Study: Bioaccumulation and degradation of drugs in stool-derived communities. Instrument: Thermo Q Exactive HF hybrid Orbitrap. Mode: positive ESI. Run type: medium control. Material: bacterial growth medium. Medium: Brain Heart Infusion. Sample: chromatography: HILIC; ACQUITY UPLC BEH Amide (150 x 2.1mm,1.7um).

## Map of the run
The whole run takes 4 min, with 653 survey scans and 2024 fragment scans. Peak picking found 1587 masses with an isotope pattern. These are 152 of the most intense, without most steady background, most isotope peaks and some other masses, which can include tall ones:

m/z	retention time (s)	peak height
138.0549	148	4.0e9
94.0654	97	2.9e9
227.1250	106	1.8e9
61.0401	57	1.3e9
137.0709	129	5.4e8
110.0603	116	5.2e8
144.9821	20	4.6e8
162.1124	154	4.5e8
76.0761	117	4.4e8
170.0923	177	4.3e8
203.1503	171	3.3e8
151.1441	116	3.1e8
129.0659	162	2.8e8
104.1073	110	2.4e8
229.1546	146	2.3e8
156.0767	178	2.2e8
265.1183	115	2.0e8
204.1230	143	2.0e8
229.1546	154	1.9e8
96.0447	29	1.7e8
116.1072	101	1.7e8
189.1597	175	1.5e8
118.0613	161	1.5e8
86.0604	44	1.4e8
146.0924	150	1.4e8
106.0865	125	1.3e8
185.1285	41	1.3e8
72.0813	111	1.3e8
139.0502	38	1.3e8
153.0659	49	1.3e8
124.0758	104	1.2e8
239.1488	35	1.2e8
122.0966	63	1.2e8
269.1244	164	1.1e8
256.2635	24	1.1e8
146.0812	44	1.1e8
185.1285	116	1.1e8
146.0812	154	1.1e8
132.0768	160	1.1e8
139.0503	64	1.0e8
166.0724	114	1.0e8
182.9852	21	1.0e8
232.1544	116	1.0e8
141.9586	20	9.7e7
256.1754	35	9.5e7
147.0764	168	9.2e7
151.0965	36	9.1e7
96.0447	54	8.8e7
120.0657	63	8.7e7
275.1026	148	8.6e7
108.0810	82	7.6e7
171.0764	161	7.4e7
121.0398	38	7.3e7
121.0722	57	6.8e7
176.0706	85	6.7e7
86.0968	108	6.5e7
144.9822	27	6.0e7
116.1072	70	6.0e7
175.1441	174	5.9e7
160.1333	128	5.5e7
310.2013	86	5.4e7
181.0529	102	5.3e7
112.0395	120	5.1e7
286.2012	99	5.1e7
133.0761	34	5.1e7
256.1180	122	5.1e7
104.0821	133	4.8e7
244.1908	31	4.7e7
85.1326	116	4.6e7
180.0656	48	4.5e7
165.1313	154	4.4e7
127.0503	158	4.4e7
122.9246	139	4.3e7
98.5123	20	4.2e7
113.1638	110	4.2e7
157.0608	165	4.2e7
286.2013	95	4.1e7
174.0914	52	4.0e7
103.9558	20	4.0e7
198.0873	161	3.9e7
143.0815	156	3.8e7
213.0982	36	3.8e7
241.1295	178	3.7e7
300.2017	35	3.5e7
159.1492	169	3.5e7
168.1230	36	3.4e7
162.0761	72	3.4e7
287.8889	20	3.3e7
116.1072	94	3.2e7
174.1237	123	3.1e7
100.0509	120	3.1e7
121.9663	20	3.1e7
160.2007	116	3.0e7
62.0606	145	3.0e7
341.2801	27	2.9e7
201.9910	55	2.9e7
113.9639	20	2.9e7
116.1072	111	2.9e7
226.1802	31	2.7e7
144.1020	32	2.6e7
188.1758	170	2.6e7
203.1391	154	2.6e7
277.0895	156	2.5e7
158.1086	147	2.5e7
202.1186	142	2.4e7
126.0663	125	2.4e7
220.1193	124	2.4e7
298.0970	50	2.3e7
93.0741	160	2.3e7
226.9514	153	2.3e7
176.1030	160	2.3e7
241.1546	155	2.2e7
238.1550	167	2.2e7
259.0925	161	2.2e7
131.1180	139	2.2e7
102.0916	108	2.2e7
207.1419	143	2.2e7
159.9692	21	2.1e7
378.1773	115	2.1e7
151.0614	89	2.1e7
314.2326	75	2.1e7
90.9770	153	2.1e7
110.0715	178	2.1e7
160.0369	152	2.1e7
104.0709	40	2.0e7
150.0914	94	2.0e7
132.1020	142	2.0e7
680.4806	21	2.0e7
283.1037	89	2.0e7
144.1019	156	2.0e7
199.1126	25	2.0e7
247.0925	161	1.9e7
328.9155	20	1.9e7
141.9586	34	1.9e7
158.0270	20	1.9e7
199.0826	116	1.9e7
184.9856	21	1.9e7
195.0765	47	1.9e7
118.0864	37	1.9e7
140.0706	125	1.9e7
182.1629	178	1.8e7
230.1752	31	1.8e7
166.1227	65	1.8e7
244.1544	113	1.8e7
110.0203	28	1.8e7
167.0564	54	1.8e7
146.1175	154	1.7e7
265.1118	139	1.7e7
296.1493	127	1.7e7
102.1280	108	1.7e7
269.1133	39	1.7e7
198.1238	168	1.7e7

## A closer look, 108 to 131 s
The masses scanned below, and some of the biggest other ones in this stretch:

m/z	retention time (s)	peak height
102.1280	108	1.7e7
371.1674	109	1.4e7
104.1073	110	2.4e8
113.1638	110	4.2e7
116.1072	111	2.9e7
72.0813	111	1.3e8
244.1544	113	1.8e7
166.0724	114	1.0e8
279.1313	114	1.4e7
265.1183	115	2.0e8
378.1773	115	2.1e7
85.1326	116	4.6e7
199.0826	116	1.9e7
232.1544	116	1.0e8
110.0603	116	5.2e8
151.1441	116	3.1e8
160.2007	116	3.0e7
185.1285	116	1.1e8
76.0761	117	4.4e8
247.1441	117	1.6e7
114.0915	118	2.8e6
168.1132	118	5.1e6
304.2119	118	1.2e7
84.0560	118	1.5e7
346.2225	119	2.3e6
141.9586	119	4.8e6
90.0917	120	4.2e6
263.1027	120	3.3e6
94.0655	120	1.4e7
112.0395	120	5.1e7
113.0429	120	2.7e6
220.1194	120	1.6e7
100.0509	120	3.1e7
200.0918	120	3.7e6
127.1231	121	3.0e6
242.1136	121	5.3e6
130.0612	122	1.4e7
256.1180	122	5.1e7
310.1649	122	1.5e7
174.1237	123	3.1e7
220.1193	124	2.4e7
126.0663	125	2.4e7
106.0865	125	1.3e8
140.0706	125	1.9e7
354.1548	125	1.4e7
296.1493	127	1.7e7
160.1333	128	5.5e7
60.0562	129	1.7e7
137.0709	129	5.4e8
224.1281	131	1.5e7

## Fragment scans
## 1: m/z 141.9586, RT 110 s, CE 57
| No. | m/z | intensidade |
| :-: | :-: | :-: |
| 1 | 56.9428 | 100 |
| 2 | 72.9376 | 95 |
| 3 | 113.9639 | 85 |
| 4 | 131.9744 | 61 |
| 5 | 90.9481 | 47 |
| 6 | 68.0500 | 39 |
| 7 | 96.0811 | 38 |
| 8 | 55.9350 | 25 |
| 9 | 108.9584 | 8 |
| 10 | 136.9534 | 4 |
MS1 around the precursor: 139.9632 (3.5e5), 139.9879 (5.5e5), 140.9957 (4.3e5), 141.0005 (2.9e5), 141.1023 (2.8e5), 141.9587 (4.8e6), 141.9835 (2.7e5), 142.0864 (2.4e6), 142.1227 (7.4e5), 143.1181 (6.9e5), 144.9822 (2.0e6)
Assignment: Likely inorganic or metal-containing ion.

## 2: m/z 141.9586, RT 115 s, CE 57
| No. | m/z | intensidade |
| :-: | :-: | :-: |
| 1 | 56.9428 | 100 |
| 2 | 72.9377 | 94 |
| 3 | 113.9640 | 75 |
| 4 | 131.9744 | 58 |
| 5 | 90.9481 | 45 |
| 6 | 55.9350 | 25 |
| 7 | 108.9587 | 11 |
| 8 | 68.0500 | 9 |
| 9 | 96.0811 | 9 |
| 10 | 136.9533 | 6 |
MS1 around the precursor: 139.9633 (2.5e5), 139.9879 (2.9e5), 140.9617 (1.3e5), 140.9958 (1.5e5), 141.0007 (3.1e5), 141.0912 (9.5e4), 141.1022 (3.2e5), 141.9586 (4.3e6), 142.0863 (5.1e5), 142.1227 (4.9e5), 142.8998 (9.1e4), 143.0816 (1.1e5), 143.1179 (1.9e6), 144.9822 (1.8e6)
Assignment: Likely inorganic or metal-containing ion.

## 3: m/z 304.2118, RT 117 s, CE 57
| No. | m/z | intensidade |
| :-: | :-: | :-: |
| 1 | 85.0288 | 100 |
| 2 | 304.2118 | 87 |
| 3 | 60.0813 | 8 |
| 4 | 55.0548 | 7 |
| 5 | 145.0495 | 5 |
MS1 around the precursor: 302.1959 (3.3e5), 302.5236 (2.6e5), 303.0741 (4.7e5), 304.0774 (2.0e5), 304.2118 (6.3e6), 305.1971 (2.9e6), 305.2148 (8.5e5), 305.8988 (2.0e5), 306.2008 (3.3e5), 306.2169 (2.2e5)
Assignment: acylcarnitine; CAR 8:0;O; C15H29NO5; [M+H]+. Only the carbons, unsaturation and extra oxygens of the chain are known.
Peaks:
  304.2118 = C15H30NO5+ precursor
  145.0495 = C6H9O4+
  85.0288 = C4H5O2+
  60.0813 = C3H10N+
  55.0548 = C4H7+

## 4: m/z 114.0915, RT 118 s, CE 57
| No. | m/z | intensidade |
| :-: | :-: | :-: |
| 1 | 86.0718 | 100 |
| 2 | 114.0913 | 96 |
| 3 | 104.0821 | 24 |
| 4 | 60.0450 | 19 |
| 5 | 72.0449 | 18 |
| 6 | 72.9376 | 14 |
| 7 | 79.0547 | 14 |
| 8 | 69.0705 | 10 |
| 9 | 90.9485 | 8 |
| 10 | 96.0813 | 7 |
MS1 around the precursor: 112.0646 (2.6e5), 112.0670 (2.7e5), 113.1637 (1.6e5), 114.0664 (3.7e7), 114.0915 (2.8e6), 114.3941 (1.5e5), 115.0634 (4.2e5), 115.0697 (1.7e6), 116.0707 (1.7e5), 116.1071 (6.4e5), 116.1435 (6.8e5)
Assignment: Ion formula C6H12NO+; adduct and structure open. The spectrum may be mixed.

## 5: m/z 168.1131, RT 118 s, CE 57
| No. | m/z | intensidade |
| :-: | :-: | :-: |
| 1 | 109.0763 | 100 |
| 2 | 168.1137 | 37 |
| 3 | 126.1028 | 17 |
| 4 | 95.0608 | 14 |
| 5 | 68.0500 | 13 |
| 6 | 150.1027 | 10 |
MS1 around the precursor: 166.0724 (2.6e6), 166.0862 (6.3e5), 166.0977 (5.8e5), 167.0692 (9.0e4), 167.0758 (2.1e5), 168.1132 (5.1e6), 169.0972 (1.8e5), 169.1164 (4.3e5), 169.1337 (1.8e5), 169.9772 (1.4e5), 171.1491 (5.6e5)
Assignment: Ion C8H14N3O+, likely [M+H]+ of C8H13N3O; structure open.
Chance of each structure for C8H13N3O [M+H]+:
  N-[2-(1-methylimidazol-4-yl)ethyl]acetamide, CC(=O)NCCc1cn(C)cn1: 0.17
  CC(=O)N(C)CCc1c[nH]cn1 (in silico): 0.12
  N-[2-(2-methyl-1H-imidazol-5-yl)ethyl]acetamide, CC(=O)NCCc1cnc(C)[nH]1: 0.09
  other: 0.62
Peaks:
  168.1137 = C8H14N3O+ precursor
  150.1027 = C8H12N3+
  126.1028 = C6H12N3+
  109.0763 = C6H9N2+
  95.0608 = C5H7N2+
  68.0500 = C4H6N+

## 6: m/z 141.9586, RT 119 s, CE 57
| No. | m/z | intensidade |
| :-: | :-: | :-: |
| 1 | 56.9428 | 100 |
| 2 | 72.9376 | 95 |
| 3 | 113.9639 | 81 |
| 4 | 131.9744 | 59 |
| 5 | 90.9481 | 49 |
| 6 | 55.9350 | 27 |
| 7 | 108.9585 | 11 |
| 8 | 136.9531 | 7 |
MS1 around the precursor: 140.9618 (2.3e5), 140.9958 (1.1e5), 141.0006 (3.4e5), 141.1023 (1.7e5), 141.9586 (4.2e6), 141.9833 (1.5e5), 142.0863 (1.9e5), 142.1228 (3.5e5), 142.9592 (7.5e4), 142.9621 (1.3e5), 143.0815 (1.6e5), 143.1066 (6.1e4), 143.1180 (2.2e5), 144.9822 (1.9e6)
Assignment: Likely inorganic or metal-containing ion.

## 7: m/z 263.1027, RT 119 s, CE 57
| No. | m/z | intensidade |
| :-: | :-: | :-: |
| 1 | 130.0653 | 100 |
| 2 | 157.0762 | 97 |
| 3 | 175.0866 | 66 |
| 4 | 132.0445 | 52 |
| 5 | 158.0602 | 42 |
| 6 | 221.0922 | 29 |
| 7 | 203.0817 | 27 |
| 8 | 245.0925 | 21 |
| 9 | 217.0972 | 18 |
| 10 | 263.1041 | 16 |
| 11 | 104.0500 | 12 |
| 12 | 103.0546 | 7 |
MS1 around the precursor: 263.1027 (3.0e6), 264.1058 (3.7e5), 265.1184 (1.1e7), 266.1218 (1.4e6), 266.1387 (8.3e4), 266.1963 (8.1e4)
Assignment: Ion C13H15N2O4+, likely [M+H]+ of C13H14N2O4; structure open.
Chance of each structure for C13H14N2O4 [M+H]+:
  CC(=O)N1C(C(=O)O)CC2(O)c3ccccc3NC12: 0.40
  2-acetamido-3-(2-oxo-1,3-dihydroindol-3-yl)propanoic acid, CC(=O)NC(CC1C(=O)Nc2ccccc21)C(=O)O: 0.16
  other: 0.44
Peaks:
  263.1041 = C13H15N2O4+ precursor
  245.0925 = C13H13N2O3+
  221.0922 = C11H13N2O3+
  217.0972 = C12H13N2O2+
  203.0817 = C11H11N2O2+
  175.0866 = C10H11N2O+
  158.0602 = C10H8NO+
  157.0762 = C10H9N2+
  132.0445 = C8H6NO+
  130.0653 = C9H8N+
  104.0500 = C7H6N+
  103.0546 = C8H7+

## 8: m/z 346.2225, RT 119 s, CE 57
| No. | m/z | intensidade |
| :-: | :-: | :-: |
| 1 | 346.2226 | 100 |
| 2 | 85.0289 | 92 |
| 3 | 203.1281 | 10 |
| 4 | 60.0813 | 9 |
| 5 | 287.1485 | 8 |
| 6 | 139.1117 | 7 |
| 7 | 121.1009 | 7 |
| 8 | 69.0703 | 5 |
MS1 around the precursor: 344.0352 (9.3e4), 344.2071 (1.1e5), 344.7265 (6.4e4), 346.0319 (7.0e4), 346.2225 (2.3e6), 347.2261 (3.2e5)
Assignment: [M+H]+ of CAR 10:1;O2, C17H31NO6 (rule-based lipid annotation). The places of the oxygens and of any double bond are not determined.
Peaks:
  346.2226 = C17H32NO6+ precursor
  203.1281 = C10H19O4+
  139.1117 = C9H15O+
  121.1009 = C9H13+
  85.0289 = C4H5O2+
  69.0703 = C5H9+
  60.0813 = C3H10N+

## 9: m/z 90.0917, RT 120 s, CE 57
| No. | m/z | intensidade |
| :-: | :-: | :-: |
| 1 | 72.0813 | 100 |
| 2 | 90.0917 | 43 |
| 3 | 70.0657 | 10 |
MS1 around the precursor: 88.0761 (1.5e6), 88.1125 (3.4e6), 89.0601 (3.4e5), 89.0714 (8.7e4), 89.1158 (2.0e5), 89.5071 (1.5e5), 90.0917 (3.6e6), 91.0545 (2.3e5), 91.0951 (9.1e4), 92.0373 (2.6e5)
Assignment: [M+H]+ of C4H11NO; best candidate, uncertain: Dimethylethanolamine, CN(C)CCO.
Chance of each structure for C4H11NO [M+H]+:
  Dimethylethanolamine, CN(C)CCO: 0.62
  other: 0.38
Peaks:
  90.0917 = C4H12NO+ precursor
  72.0813 = C4H10N+

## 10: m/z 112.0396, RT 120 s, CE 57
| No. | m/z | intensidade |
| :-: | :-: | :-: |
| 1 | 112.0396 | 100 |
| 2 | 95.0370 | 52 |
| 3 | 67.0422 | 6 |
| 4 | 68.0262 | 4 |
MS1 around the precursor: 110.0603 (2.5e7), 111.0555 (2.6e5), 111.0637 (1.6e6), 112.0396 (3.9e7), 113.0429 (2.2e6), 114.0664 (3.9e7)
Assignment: Ion formula C5H6NO2+; adduct and structure open.
Chance of each structure for C5H5NO2 [M+H]+:
  1-oxidopyridin-1-ium-3-ol, [O-][n+]1cccc(O)c1: 0.15
  N-pyran-4-ylidenehydroxylamine, ON=c1ccocc1: 0.09
  [O-][n+]1ccc(O)cc1 (in silico): 0.08
  other: 0.68
Peaks:
  112.0396 = C5H6NO2+ precursor
  95.0370 = C5H5NO+•

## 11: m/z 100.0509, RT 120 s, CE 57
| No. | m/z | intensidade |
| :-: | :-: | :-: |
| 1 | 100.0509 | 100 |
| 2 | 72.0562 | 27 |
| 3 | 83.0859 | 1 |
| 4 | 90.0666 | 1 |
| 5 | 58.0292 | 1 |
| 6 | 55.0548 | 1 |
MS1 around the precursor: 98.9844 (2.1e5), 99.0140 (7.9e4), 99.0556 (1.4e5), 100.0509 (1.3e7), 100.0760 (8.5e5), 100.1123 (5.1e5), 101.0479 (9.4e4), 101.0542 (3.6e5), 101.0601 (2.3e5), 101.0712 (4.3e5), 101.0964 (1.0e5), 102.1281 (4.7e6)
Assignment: Precursor loses CO to 72.0562. By mass alone: 72.0562 C2H6N3+. Tentative formulas, best first: C3H6N3O+ 0.13. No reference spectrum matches.

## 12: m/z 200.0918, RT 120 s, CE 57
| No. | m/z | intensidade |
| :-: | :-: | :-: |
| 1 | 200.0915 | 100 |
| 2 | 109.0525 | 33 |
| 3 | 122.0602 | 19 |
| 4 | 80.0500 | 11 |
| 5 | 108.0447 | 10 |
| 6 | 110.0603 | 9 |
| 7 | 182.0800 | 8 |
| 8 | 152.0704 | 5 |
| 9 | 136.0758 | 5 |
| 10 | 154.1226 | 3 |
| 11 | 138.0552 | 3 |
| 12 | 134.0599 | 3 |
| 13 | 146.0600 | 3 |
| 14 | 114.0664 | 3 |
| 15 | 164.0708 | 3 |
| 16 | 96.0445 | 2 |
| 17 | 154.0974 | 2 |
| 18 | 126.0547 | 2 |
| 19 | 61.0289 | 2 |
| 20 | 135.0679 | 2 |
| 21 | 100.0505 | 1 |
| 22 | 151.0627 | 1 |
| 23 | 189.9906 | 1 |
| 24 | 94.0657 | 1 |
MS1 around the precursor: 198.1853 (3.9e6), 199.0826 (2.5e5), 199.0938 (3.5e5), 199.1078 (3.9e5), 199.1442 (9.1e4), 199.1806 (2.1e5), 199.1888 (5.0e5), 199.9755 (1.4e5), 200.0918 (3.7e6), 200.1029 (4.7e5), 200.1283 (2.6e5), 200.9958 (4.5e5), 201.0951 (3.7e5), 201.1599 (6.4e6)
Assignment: Ion C9H14NO4+, likely [M+H]+ of C9H13NO4; structure open.
Peaks:
  200.0915 = C9H14NO4+ precursor
  164.0708 = C9H10NO2+
  152.0704 = C8H10NO2+
  146.0600 = C9H8NO+
  138.0552 = C7H8NO2+
  136.0758 = C8H10NO+
  134.0599 = C8H8NO+
  126.0547 = C6H8NO2+
  122.0602 = C7H8NO+
  110.0603 = C6H8NO+
  109.0525 = C6H7NO+•
  108.0447 = C6H6NO+
  96.0445 = C5H6NO+
  94.0657 = C6H8N+
  80.0500 = C5H6N+
  61.0289 = C2H5O2+

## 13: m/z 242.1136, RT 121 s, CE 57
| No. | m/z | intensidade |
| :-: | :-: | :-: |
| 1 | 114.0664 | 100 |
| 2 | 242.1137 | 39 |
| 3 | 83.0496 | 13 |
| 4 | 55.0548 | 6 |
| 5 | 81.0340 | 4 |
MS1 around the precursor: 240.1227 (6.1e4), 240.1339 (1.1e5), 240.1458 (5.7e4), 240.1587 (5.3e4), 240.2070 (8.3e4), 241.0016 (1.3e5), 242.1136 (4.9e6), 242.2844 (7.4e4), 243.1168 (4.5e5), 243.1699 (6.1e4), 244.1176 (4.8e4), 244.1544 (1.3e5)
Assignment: Ion formula C10H16N3O4+; adduct and structure open.
Chance of each structure for C10H15N3O4 [M+H]+:
  C=C1C(O)C(CO)OC1N1CCC(N)=NC1=O: 0.22
  other: 0.78
Peaks:
  242.1137 = C10H16N3O4+ precursor
  114.0664 = C4H8N3O+
  83.0496 = C5H7O+
  81.0340 = C5H5O+
  55.0548 = C4H7+

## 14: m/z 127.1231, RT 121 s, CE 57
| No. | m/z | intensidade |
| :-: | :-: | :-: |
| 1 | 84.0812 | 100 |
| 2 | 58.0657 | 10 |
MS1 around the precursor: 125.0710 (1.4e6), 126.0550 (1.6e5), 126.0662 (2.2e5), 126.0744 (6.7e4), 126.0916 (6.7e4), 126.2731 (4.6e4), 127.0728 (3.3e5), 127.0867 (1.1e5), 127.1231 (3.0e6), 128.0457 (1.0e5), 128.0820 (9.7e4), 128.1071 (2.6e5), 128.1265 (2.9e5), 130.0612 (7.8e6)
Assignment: Ion formula C7H15N2+; adduct and structure open.
Peaks:
  84.0812 = C5H10N+
  58.0657 = C3H8N+

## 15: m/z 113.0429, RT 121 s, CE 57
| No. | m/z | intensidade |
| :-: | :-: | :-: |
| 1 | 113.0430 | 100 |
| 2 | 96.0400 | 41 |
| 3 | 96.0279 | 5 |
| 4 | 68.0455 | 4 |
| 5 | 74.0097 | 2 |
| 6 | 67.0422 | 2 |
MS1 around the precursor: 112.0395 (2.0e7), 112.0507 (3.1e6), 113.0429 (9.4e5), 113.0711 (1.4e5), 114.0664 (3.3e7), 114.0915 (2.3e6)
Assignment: Best ion formula, uncertain: C5H6NO2+. What was isolated is the M+1 isotope of that ion.

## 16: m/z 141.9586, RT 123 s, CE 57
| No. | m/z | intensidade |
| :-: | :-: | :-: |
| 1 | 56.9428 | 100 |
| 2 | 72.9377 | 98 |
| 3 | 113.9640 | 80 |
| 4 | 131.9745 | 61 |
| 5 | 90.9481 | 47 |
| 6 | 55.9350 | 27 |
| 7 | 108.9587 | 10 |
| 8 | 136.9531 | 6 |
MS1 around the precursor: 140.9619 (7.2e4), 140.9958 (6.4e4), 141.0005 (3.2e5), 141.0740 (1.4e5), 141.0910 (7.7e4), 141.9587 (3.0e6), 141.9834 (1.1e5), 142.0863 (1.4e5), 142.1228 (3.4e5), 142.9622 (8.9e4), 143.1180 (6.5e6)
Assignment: Likely inorganic or metal-containing ion.

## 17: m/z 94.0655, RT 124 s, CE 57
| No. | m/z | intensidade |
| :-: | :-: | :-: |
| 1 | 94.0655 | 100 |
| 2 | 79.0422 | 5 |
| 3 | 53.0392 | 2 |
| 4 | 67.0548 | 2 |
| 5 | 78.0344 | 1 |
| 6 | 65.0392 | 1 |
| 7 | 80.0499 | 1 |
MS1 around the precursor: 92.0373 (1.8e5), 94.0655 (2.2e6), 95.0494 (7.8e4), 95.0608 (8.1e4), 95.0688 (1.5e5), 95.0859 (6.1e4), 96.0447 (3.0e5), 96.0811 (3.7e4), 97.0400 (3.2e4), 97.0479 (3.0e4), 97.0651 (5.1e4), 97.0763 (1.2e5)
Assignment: Ion formula C6H8N+; adduct and structure open. Possibly formed in the source.
Peaks:
  94.0655 = C6H8N+ precursor
  80.0499 = C5H6N+
  79.0422 = C5H5N+•
  78.0344 = C5H4N+
  67.0548 = C5H7+
  65.0392 = C5H5+
  53.0392 = C4H5+

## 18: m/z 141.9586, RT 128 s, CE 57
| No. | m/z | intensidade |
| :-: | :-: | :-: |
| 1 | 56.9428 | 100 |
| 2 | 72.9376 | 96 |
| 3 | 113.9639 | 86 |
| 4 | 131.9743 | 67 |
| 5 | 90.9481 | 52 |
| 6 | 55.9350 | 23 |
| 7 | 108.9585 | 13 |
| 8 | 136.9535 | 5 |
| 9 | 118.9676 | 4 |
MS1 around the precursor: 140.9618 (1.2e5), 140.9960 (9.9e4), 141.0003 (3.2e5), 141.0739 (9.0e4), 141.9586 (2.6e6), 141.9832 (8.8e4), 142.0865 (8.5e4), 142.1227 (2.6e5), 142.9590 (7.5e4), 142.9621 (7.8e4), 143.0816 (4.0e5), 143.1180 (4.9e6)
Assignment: Likely inorganic or metal-containing ion.

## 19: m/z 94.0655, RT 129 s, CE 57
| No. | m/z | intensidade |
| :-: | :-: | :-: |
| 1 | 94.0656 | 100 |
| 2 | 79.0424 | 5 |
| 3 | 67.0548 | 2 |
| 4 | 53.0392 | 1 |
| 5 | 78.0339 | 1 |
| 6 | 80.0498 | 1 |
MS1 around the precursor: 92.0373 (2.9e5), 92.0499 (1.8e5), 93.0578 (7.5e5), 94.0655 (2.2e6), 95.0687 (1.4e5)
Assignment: Ion formula C6H8N+; adduct and structure open. Possibly formed in the source.
Peaks:
  94.0656 = C6H8N+ precursor
  80.0498 = C5H6N+
  79.0424 = C5H5N+•
  78.0339 = C5H4N+
  67.0548 = C5H7+
  53.0392 = C4H5+

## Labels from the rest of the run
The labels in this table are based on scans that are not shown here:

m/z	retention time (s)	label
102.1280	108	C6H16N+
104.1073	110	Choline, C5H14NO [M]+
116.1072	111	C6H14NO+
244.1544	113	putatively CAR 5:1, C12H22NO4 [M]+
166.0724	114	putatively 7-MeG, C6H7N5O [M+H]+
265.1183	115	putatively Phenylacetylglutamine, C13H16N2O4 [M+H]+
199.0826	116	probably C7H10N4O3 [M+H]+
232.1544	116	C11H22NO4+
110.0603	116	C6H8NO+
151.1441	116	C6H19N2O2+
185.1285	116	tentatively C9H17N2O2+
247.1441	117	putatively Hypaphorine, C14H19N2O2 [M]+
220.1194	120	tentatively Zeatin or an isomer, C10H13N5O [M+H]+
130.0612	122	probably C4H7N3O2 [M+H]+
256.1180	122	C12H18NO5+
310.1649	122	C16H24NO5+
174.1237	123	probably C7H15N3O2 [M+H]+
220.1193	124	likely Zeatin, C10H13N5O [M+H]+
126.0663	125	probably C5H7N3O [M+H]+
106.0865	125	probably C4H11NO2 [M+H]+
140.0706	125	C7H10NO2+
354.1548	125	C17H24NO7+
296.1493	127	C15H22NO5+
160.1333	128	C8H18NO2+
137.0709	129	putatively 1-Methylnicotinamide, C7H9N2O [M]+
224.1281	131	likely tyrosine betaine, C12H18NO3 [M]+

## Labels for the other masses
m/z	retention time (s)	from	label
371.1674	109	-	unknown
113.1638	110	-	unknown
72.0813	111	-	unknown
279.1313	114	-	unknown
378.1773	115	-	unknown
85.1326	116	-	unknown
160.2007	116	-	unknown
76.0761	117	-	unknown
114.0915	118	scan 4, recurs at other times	probably C6H12NO+ (the spectrum may be mixed) (perhaps background, or a peak's tail)
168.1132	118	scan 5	probably C8H13N3O [M+H]+
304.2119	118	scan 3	CAR 8:0;O, C15H29NO5 [M+H]+
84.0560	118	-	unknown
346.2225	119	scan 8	CAR 10:1;O2, C17H31NO6 [M+H]+
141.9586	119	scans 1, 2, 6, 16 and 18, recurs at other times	probably an inorganic or metal-containing ion (perhaps background, or a peak's tail)
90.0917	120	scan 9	tentatively Dimethylethanolamine, C4H11NO [M+H]+
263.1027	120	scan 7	probably C13H14N2O4 [M+H]+
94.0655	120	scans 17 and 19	C6H8N+
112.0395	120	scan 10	C5H6NO2+
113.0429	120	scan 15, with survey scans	probably an isotope peak of 112.0395
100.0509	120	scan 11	unknown
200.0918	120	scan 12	probably C9H13NO4 [M+H]+
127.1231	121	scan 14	C7H15N2+
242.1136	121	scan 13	C10H16N3O4+
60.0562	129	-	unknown